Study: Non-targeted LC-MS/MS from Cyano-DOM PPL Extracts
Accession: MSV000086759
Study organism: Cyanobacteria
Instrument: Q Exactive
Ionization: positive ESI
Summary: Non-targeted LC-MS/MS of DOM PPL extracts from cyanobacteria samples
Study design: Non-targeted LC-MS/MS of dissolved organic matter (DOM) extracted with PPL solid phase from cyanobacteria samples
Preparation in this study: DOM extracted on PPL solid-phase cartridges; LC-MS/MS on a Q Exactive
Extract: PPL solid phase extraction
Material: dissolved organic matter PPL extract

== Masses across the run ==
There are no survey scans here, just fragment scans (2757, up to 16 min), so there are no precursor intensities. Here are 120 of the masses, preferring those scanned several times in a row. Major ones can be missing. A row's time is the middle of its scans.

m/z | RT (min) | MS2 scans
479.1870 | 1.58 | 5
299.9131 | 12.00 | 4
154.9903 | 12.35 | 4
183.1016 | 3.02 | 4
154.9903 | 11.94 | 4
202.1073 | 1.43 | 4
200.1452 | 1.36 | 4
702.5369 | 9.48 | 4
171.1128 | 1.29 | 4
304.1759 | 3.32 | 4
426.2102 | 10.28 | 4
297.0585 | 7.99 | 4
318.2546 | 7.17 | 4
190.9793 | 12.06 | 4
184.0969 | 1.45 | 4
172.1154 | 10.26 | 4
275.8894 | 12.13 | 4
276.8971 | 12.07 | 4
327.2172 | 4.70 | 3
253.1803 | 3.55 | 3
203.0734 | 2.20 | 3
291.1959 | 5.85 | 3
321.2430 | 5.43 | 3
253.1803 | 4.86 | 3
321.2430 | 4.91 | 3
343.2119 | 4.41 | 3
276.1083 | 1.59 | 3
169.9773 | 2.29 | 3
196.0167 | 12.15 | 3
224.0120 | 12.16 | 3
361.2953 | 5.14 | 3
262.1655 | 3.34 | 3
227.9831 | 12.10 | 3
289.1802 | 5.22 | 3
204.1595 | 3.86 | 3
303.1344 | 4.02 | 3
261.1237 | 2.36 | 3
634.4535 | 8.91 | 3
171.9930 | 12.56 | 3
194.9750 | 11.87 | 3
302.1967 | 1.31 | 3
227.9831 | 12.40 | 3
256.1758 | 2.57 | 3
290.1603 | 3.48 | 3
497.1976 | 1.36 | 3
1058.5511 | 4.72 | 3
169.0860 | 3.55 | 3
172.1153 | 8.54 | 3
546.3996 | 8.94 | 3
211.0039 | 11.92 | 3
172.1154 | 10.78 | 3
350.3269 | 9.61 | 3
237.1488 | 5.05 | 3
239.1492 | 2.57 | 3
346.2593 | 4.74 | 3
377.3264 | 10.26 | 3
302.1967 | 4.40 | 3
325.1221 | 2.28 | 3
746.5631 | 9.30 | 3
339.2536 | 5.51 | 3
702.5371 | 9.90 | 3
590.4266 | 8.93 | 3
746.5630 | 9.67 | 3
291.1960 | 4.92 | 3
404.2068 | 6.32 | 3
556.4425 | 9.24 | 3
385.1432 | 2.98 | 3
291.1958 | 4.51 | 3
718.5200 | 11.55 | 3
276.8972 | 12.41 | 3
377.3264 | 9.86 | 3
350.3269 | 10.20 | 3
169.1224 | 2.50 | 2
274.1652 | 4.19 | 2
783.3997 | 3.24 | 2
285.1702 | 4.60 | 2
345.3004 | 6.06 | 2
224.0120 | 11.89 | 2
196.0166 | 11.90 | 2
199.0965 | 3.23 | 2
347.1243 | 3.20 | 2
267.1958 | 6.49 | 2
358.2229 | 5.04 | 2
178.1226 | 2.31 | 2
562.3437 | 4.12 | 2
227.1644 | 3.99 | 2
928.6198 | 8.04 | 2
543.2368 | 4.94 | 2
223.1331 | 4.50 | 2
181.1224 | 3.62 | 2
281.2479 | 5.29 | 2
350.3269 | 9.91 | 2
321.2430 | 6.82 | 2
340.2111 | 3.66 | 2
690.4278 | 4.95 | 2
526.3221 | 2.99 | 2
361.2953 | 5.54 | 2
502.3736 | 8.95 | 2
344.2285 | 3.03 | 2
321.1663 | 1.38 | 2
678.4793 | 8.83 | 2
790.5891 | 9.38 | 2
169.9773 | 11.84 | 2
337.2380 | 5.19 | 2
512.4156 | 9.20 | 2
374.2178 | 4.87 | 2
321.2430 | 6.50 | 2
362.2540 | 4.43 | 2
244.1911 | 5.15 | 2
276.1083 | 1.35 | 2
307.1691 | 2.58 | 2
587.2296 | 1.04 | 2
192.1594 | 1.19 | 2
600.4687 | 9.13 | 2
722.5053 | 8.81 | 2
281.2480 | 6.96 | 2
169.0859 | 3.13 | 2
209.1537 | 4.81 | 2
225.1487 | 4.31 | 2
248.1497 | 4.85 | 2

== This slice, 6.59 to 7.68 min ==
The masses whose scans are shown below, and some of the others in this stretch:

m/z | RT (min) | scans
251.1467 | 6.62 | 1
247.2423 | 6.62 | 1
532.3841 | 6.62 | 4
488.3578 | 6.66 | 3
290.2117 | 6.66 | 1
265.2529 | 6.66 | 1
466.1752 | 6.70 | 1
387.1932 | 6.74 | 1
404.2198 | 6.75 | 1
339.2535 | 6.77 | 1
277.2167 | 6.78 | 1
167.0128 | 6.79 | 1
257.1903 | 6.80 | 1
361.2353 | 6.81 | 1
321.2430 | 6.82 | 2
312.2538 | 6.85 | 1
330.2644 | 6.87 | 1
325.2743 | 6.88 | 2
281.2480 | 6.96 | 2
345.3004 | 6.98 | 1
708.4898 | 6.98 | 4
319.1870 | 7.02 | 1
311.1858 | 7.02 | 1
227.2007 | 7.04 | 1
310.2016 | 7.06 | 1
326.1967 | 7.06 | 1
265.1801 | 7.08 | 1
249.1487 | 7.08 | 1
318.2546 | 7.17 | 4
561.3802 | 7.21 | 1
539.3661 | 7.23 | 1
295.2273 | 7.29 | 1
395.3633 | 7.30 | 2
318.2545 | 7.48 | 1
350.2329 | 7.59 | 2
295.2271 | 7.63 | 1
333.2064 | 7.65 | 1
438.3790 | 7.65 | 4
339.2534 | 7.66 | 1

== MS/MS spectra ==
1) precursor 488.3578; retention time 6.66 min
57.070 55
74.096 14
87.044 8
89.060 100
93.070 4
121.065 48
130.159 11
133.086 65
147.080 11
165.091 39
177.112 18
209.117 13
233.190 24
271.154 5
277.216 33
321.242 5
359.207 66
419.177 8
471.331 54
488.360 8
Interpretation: Likely CC(C)(C)CC(C)(C)c1ccc(OCCOCCOCCOCCOCCOCCO)cc1 (C26H46O7, [M+NH4]+). Confidence 0.78. Likely class: Benzene and substituted derivatives.
Peak assignments: 57.070 C4H9+ (*C(C)(C)C) | 87.044 C4H7O2+ | 93.070 C7H9+ | 121.065 C8H9O+ | 147.080 C10H11O+ | 165.091 C10H13O2+ | 209.117 C12H17O3+ | 233.190 C16H25O+ (*CCOc1ccc(C(C)(C)CC(C)(C)C)cc1) | 271.154 C14H23O5+ | 359.207 C18H31O7+ (*c1ccc(OCCOCCOCCOCCOCCOCCO)cc1) | 471.331 C26H47O7+ loss of NH3 | 488.360 C26H50NO7+ (precursor)
Ranked candidates for C26H46O7 [M+NH4]+: CC(C)(C)CC(C)(C)c1ccc(OCCOCCOCCOCCOCCOCCO)cc1 0.78 | none of these 0.22

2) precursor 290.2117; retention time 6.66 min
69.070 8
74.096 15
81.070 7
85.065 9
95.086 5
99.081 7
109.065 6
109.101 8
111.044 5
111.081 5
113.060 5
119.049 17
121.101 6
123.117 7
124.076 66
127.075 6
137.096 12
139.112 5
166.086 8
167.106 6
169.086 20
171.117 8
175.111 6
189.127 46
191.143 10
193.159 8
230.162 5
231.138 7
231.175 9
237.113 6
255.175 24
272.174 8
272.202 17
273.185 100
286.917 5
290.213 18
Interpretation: Ion formula C18H28NO2+; adduct and structure open. Confidence 0.99.
Peak assignments: 69.070 C5H9+ | 74.096 C4H12N+ | 81.070 C6H9+ | 85.065 C5H9O+ | 95.086 C7H11+ | 99.081 C6H11O+ | 109.065 C7H9O+ | 109.101 C8H13+ | 111.044 C6H7O2+ | 111.081 C7H11O+ | 113.060 C6H9O2+ | 119.049 C8H7O+ | 121.101 C9H13+ | 123.117 C9H15+ | 124.076 C7H10NO+ | 127.075 C7H11O2+ | 137.096 C9H13O+ | 139.112 C9H15O+ | 166.086 C9H12NO2+ | 167.106 C10H15O2+ | 171.117 C13H15+ | 175.111 C12H15O+ | 189.127 C13H17O+ | 191.143 C13H19O+ loss of C5H9NO | 193.159 C13H21O+ loss of C5H7NO | 231.138 C15H19O2+ loss of C3H9N | 231.175 C16H23O+ loss of C2H5NO | 255.175 C18H23O+ loss of H2O + NH3 | 272.202 C18H26NO+ loss of H2O | 273.185 C18H25O2+ loss of NH3 | 290.213 C18H28NO2+ (precursor)

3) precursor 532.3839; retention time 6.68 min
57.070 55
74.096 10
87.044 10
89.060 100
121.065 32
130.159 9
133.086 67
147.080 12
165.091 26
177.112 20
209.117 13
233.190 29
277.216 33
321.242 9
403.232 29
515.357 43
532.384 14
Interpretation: Tentatively CC(C)(C)CC(C)(C)c1ccc(OCCOCCOCCOCCOCCOCCOCCO)cc1 (C28H50O8, [M+NH4]+). Confidence 0.66.
Peak assignments: 57.070 C4H9+ | 87.044 C4H7O2+ | 121.065 C8H9O+ | 147.080 C10H11O+ | 165.091 C10H13O2+ | 209.117 C12H17O3+ | 233.190 C16H25O+ | 277.216 C18H29O2+ | 403.232 C20H35O8+ | 515.357 C28H51O8+ loss of NH3 | 532.384 C28H54NO8+ (precursor)
Ranked candidates for C28H50O8 [M+NH4]+: CC(C)(C)CC(C)(C)c1ccc(OCCOCCOCCOCCOCCOCCOCCO)cc1 0.66 | none of these 0.34

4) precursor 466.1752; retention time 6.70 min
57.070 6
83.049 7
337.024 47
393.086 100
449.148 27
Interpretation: Neutral losses: NH3 to 449.148. Small ions: 83.049 C5H7O+, 57.070 C4H9+.

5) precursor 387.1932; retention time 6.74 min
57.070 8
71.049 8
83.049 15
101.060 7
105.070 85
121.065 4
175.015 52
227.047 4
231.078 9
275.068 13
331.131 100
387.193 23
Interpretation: Tentative composition C21H27N2O5+. This scan alone may not settle the call. Confidence 0.72.
Peak assignments: 57.070 C4H9+ | 71.049 C4H7O+ | 83.049 C5H7O+ | 101.060 C5H9O2+ | 105.070 C8H9+ | 121.065 C8H9O+ | 275.068 C13H11N2O5+ | 331.131 C17H19N2O5+ loss of C4H8 | 387.193 C21H27N2O5+ (precursor)

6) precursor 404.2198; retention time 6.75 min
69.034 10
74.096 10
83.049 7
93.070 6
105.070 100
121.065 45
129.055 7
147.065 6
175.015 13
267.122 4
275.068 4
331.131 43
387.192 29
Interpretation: Neutral losses: NH3 to 387.192. Small ions: 121.065 C8H9O+, 105.070 C8H9+, 93.070 C7H9+, 74.096 C4H12N+. Formula candidates: C19H35NO6P+, score 0.17.

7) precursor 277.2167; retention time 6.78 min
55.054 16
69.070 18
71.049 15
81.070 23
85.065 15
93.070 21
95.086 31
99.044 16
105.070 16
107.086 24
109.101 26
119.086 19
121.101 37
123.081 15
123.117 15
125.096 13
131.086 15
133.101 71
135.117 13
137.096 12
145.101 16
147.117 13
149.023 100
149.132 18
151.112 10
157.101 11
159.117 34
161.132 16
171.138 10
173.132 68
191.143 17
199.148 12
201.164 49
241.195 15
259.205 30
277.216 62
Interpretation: Ion formula C18H29O2+; adduct and structure open. May be an in-source fragment. Confidence 1.00.
Peak assignments: 55.054 C4H7+ | 69.070 C5H9+ | 71.049 C4H7O+ | 81.070 C6H9+ | 85.065 C5H9O+ | 93.070 C7H9+ | 95.086 C7H11+ | 99.044 C5H7O2+ | 105.070 C8H9+ | 107.086 C8H11+ | 109.101 C8H13+ | 119.086 C9H11+ | 121.101 C9H13+ | 123.081 C8H11O+ | 123.117 C9H15+ | 125.096 C8H13O+ | 131.086 C10H11+ | 133.101 C10H13+ | 135.117 C10H15+ | 137.096 C9H13O+ | 145.101 C11H13+ | 147.117 C11H15+ | 149.132 C11H17+ | 151.112 C10H15O+ | 159.117 C12H15+ | 161.132 C12H17+ | 171.138 C10H19O2+ | 173.132 C13H17+ | 191.143 C13H19O+ loss of C5H10O | 199.148 C15H19+ | 201.164 C15H21+ loss of C3H8O2 | 241.195 C18H25+ loss of 2 H2O | 259.205 C18H27O+ loss of H2O | 277.216 C18H29O2+ (precursor)

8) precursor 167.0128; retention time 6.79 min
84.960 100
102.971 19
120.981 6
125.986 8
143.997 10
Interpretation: Reads as inorganic or metal-containing ion. Confidence 0.80.

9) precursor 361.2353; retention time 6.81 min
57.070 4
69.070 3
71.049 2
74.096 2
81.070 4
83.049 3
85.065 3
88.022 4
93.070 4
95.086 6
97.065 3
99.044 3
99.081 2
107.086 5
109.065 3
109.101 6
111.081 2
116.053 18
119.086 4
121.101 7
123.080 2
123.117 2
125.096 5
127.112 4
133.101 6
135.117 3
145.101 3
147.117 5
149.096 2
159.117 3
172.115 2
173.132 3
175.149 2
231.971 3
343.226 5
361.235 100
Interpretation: Tentative composition C20H34NaO4+. Confidence 0.63.
Peak assignments: 57.070 C4H9+ | 69.070 C5H9+ | 71.049 C4H7O+ | 81.070 C6H9+ | 83.049 C5H7O+ | 85.065 C5H9O+ | 93.070 C7H9+ | 95.086 C7H11+ | 97.065 C6H9O+ | 99.044 C5H7O2+ | 99.081 C6H11O+ | 107.086 C8H11+ | 109.065 C7H9O+ | 109.101 C8H13+ | 111.081 C7H11O+ | 119.086 C9H11+ | 121.101 C9H13+ | 123.080 C8H11O+ | 123.117 C9H15+ | 125.096 C8H13O+ | 127.112 C8H15O+ | 133.101 C10H13+ | 135.117 C10H15+ | 145.101 C11H13+ | 147.117 C11H15+ | 149.096 C10H13O+ | 159.117 C12H15+ | 173.132 C13H17+ | 175.149 C13H19+ | 343.226 C20H32NaO3+ loss of H2O | 361.235 C20H34NaO4+ (precursor)

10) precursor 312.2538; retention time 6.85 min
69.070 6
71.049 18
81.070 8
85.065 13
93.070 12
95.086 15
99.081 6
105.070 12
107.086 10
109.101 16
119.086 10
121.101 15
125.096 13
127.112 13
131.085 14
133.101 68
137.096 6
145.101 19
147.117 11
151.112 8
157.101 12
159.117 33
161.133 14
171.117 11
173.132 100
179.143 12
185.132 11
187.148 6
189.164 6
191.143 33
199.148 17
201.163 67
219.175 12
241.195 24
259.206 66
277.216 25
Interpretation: C18H34NO3+; most likely C18H30O3 as [M+NH4]+. No structure assigned. Confidence 0.91.
Peak assignments: 69.070 C5H9+ | 71.049 C4H7O+ | 81.070 C6H9+ | 85.065 C5H9O+ | 93.070 C7H9+ | 95.086 C7H11+ | 99.081 C6H11O+ | 105.070 C8H9+ | 107.086 C8H11+ | 109.101 C8H13+ | 119.086 C9H11+ | 121.101 C9H13+ | 125.096 C8H13O+ | 127.112 C8H15O+ | 131.085 C10H11+ | 133.101 C10H13+ | 137.096 C9H13O+ | 145.101 C11H13+ | 147.117 C11H15+ | 151.112 C10H15O+ | 157.101 C12H13+ | 159.117 C12H15+ | 161.133 C12H17+ | 171.117 C13H15+ | 179.143 C12H19O+ | 199.148 C15H19+ | 201.163 C15H21+ | 219.175 C15H23O+ | 241.195 C18H25+ | 259.206 C18H27O+ loss of 2 H2O + NH3 | 277.216 C18H29O2+ loss of H2O + NH3

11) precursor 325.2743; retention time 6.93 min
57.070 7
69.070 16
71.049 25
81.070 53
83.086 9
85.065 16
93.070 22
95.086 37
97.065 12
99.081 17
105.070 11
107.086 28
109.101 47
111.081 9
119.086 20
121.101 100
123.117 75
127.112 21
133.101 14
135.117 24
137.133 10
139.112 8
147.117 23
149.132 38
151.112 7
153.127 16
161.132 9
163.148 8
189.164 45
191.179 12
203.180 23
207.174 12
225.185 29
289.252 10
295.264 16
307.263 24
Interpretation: Ion formula C20H37O3+; adduct and structure open. Confidence 0.99.
Peak assignments: 57.070 C4H9+ | 69.070 C5H9+ | 71.049 C4H7O+ | 81.070 C6H9+ | 83.086 C6H11+ | 85.065 C5H9O+ | 93.070 C7H9+ | 95.086 C7H11+ | 97.065 C6H9O+ | 99.081 C6H11O+ | 105.070 C8H9+ | 107.086 C8H11+ | 109.101 C8H13+ | 111.081 C7H11O+ | 119.086 C9H11+ | 121.101 C9H13+ | 123.117 C9H15+ | 127.112 C8H15O+ | 133.101 C10H13+ | 135.117 C10H15+ | 137.133 C10H17+ | 139.112 C9H15O+ | 147.117 C11H15+ | 149.132 C11H17+ | 151.112 C10H15O+ | 153.127 C10H17O+ | 161.132 C12H17+ | 163.148 C12H19+ | 191.179 C14H23+ | 207.174 C14H23O+ | 225.185 C14H25O2+ | 289.252 C20H33O+ loss of 2 H2O | 295.264 C19H35O2+ loss of CH2O | 307.263 C20H35O2+ loss of H2O

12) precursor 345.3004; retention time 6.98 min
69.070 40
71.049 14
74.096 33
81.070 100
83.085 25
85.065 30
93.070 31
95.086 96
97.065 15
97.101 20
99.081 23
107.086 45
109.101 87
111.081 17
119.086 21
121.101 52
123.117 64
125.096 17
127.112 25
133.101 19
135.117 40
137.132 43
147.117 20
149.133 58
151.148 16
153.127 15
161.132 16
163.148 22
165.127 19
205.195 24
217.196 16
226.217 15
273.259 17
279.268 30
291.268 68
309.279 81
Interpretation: C20H41O4+; most likely C20H40O4 as [M+H]+. No structure assigned. Confidence 0.87.
Peak assignments: 69.070 C5H9+ | 71.049 C4H7O+ | 81.070 C6H9+ | 83.085 C6H11+ | 85.065 C5H9O+ | 93.070 C7H9+ | 95.086 C7H11+ | 97.065 C6H9O+ | 97.101 C7H13+ | 99.081 C6H11O+ | 107.086 C8H11+ | 109.101 C8H13+ | 111.081 C7H11O+ | 119.086 C9H11+ | 121.101 C9H13+ | 123.117 C9H15+ | 125.096 C8H13O+ | 127.112 C8H15O+ | 133.101 C10H13+ | 135.117 C10H15+ | 137.132 C10H17+ | 147.117 C11H15+ | 149.133 C11H17+ | 151.148 C11H19+ | 153.127 C10H17O+ | 161.132 C12H17+ | 163.148 C12H19+ | 165.127 C11H17O+ | 273.259 C20H33+ | 279.268 C19H35O+ | 291.268 C20H35O+ loss of 3 H2O | 309.279 C20H37O2+ loss of 2 H2O

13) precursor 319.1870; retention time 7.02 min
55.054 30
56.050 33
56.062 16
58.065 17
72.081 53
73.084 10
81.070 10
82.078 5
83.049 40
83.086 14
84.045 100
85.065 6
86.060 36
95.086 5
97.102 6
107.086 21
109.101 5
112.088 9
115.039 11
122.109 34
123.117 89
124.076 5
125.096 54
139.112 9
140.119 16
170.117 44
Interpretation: Formula only (level 4): C14H26N2O6, [M+H]+.
Peak assignments: 55.054 C4H7+ | 56.050 C3H6N+ | 58.065 C3H8N+ | 72.081 C4H10N+ | 81.070 C6H9+ | 83.049 C5H7O+ | 83.086 C6H11+ | 84.045 C4H6NO+ | 85.065 C5H9O+ | 86.060 C4H8NO+ | 95.086 C7H11+ | 97.102 C7H13+ | 107.086 C8H11+ | 109.101 C8H13+ | 115.039 C5H7O3+ | 123.117 C9H15+ | 124.076 C7H10NO+ | 125.096 C8H13O+ | 139.112 C9H15O+ | 170.117 C9H16NO2+

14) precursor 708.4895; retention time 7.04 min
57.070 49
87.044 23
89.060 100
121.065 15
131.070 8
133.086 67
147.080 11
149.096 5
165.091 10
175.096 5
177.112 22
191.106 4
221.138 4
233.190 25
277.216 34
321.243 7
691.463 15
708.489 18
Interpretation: Tentatively Octoxynol-11, CC(C)(C)CC(C)(C)c1ccc(OCCOCCOCCOCCOCCOCCOCCOCCOCCOCCOCCO)cc1 (C36H66O12, [M+NH4]+). Confidence 0.65. Likely class: Benzene and substituted derivatives.
Peak assignments: 57.070 C4H9+ | 87.044 C4H7O2+ | 89.060 C4H9O2+ | 121.065 C8H9O+ | 131.070 C6H11O3+ | 133.086 C6H13O3+ | 147.080 C10H11O+ | 149.096 C10H13O+ | 165.091 C10H13O2+ | 175.096 C8H15O4+ | 177.112 C8H17O4+ | 191.106 C12H15O2+ | 221.138 C10H21O5+ | 233.190 C16H25O+ | 277.216 C18H29O2+ | 321.243 C20H33O3+ | 691.463 C36H67O12+ loss of NH3 | 708.489 C36H70NO12+ (precursor)
Ranked candidates for C36H66O12 [M+NH4]+: Octoxynol-11, CC(C)(C)CC(C)(C)c1ccc(OCCOCCOCCOCCOCCOCCOCCOCCOCCOCCOCCO)cc1 0.65 | CCCCCCCCc1ccc(OCCOCCOCCOCCOCCOCCOCCOCCOCCOCCOCCO)cc1 0.03 | none of these 0.32

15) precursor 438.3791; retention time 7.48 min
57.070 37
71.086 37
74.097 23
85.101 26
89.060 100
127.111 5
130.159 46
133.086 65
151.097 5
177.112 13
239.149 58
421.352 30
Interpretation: Tentative composition C23H52NO6+. Confidence 0.84. Likely class: Organooxygen compounds.
Peak assignments: 57.070 C4H9+ | 71.086 C5H11+ | 85.101 C6H13+ | 127.111 C8H15O+ | 151.097 C6H15O4+ | 239.149 C10H23O6+ | 421.352 C23H49O6+ loss of NH3

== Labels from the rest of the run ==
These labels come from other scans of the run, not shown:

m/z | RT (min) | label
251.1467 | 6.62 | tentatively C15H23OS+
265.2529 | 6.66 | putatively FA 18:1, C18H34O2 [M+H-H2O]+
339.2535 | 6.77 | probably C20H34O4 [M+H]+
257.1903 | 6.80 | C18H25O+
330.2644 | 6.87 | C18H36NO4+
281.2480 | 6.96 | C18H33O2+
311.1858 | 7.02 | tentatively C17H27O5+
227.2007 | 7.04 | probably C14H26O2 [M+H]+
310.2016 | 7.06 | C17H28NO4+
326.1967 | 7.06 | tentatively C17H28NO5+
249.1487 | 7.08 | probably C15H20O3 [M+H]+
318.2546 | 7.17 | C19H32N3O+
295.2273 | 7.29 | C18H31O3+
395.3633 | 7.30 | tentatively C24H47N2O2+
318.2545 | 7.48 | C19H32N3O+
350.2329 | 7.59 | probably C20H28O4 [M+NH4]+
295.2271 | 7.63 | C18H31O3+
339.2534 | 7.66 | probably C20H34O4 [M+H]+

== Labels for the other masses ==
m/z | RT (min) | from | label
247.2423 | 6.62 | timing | probably [M+H-2H2O]+ of the molecule that gives 265.2529 (putatively FA 18:1)
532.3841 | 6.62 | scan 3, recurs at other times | tentatively CC(C)(C)CC(C)(C)c1ccc(OCCOCCOCCOCCOCCOCCOCCO)cc1, C28H50O8 [M+NH4]+, usually a lab contaminant (perhaps background, or a peak's tail)
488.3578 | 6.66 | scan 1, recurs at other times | likely CC(C)(C)CC(C)(C)c1ccc(OCCOCCOCCOCCOCCOCCO)cc1, C26H46O7 [M+NH4]+, usually a lab contaminant (perhaps background, or a peak's tail)
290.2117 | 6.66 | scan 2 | C18H28NO2+
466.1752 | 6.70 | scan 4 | unlabelled
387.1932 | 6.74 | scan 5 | tentatively C21H27N2O5+
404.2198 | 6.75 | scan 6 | unlabelled
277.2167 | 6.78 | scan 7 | C18H29O2+
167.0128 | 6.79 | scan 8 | probably an inorganic or metal-containing ion
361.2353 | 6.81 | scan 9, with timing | probably [M+Na]+ of the molecule that gives 339.2535 (C20H34O4)
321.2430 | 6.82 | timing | probably [M+H-H2O]+ of the molecule that gives 339.2535 (C20H34O4)
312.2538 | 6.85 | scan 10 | probably C18H30O3 [M+NH4]+
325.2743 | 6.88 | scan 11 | C20H37O3+
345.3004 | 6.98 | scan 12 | probably C20H40O4 [M+H]+
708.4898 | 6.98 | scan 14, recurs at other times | tentatively Octoxynol-11, C36H66O12 [M+NH4]+, usually a lab contaminant (perhaps background, or a peak's tail)
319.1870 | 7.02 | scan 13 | probably C14H26N2O6 [M+H]+
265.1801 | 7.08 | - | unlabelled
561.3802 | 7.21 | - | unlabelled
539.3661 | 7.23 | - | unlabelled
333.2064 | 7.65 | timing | probably [M+H]+ of the molecule that gives 350.2329 (C20H28O4)
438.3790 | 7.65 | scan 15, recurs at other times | tentatively C23H52NO6+ (perhaps background, or a peak's tail)

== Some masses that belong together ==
- At 6.66 min, 2 masses probably come from one molecule, putatively FA 18:1 (C18H34O2): 265.2529 [M+H-H2O]+ and 247.2423 [M+H-2H2O]+.
- At 6.77 min, 3 masses probably come from one molecule, C20H34O4: 339.2535 [M+H]+, 361.2353 [M+Na]+ and 321.2430 [M+H-H2O]+.
- At 7.59 min, 2 masses probably come from one molecule, C20H28O4: 350.2329 [M+NH4]+ and 333.2064 [M+H]+.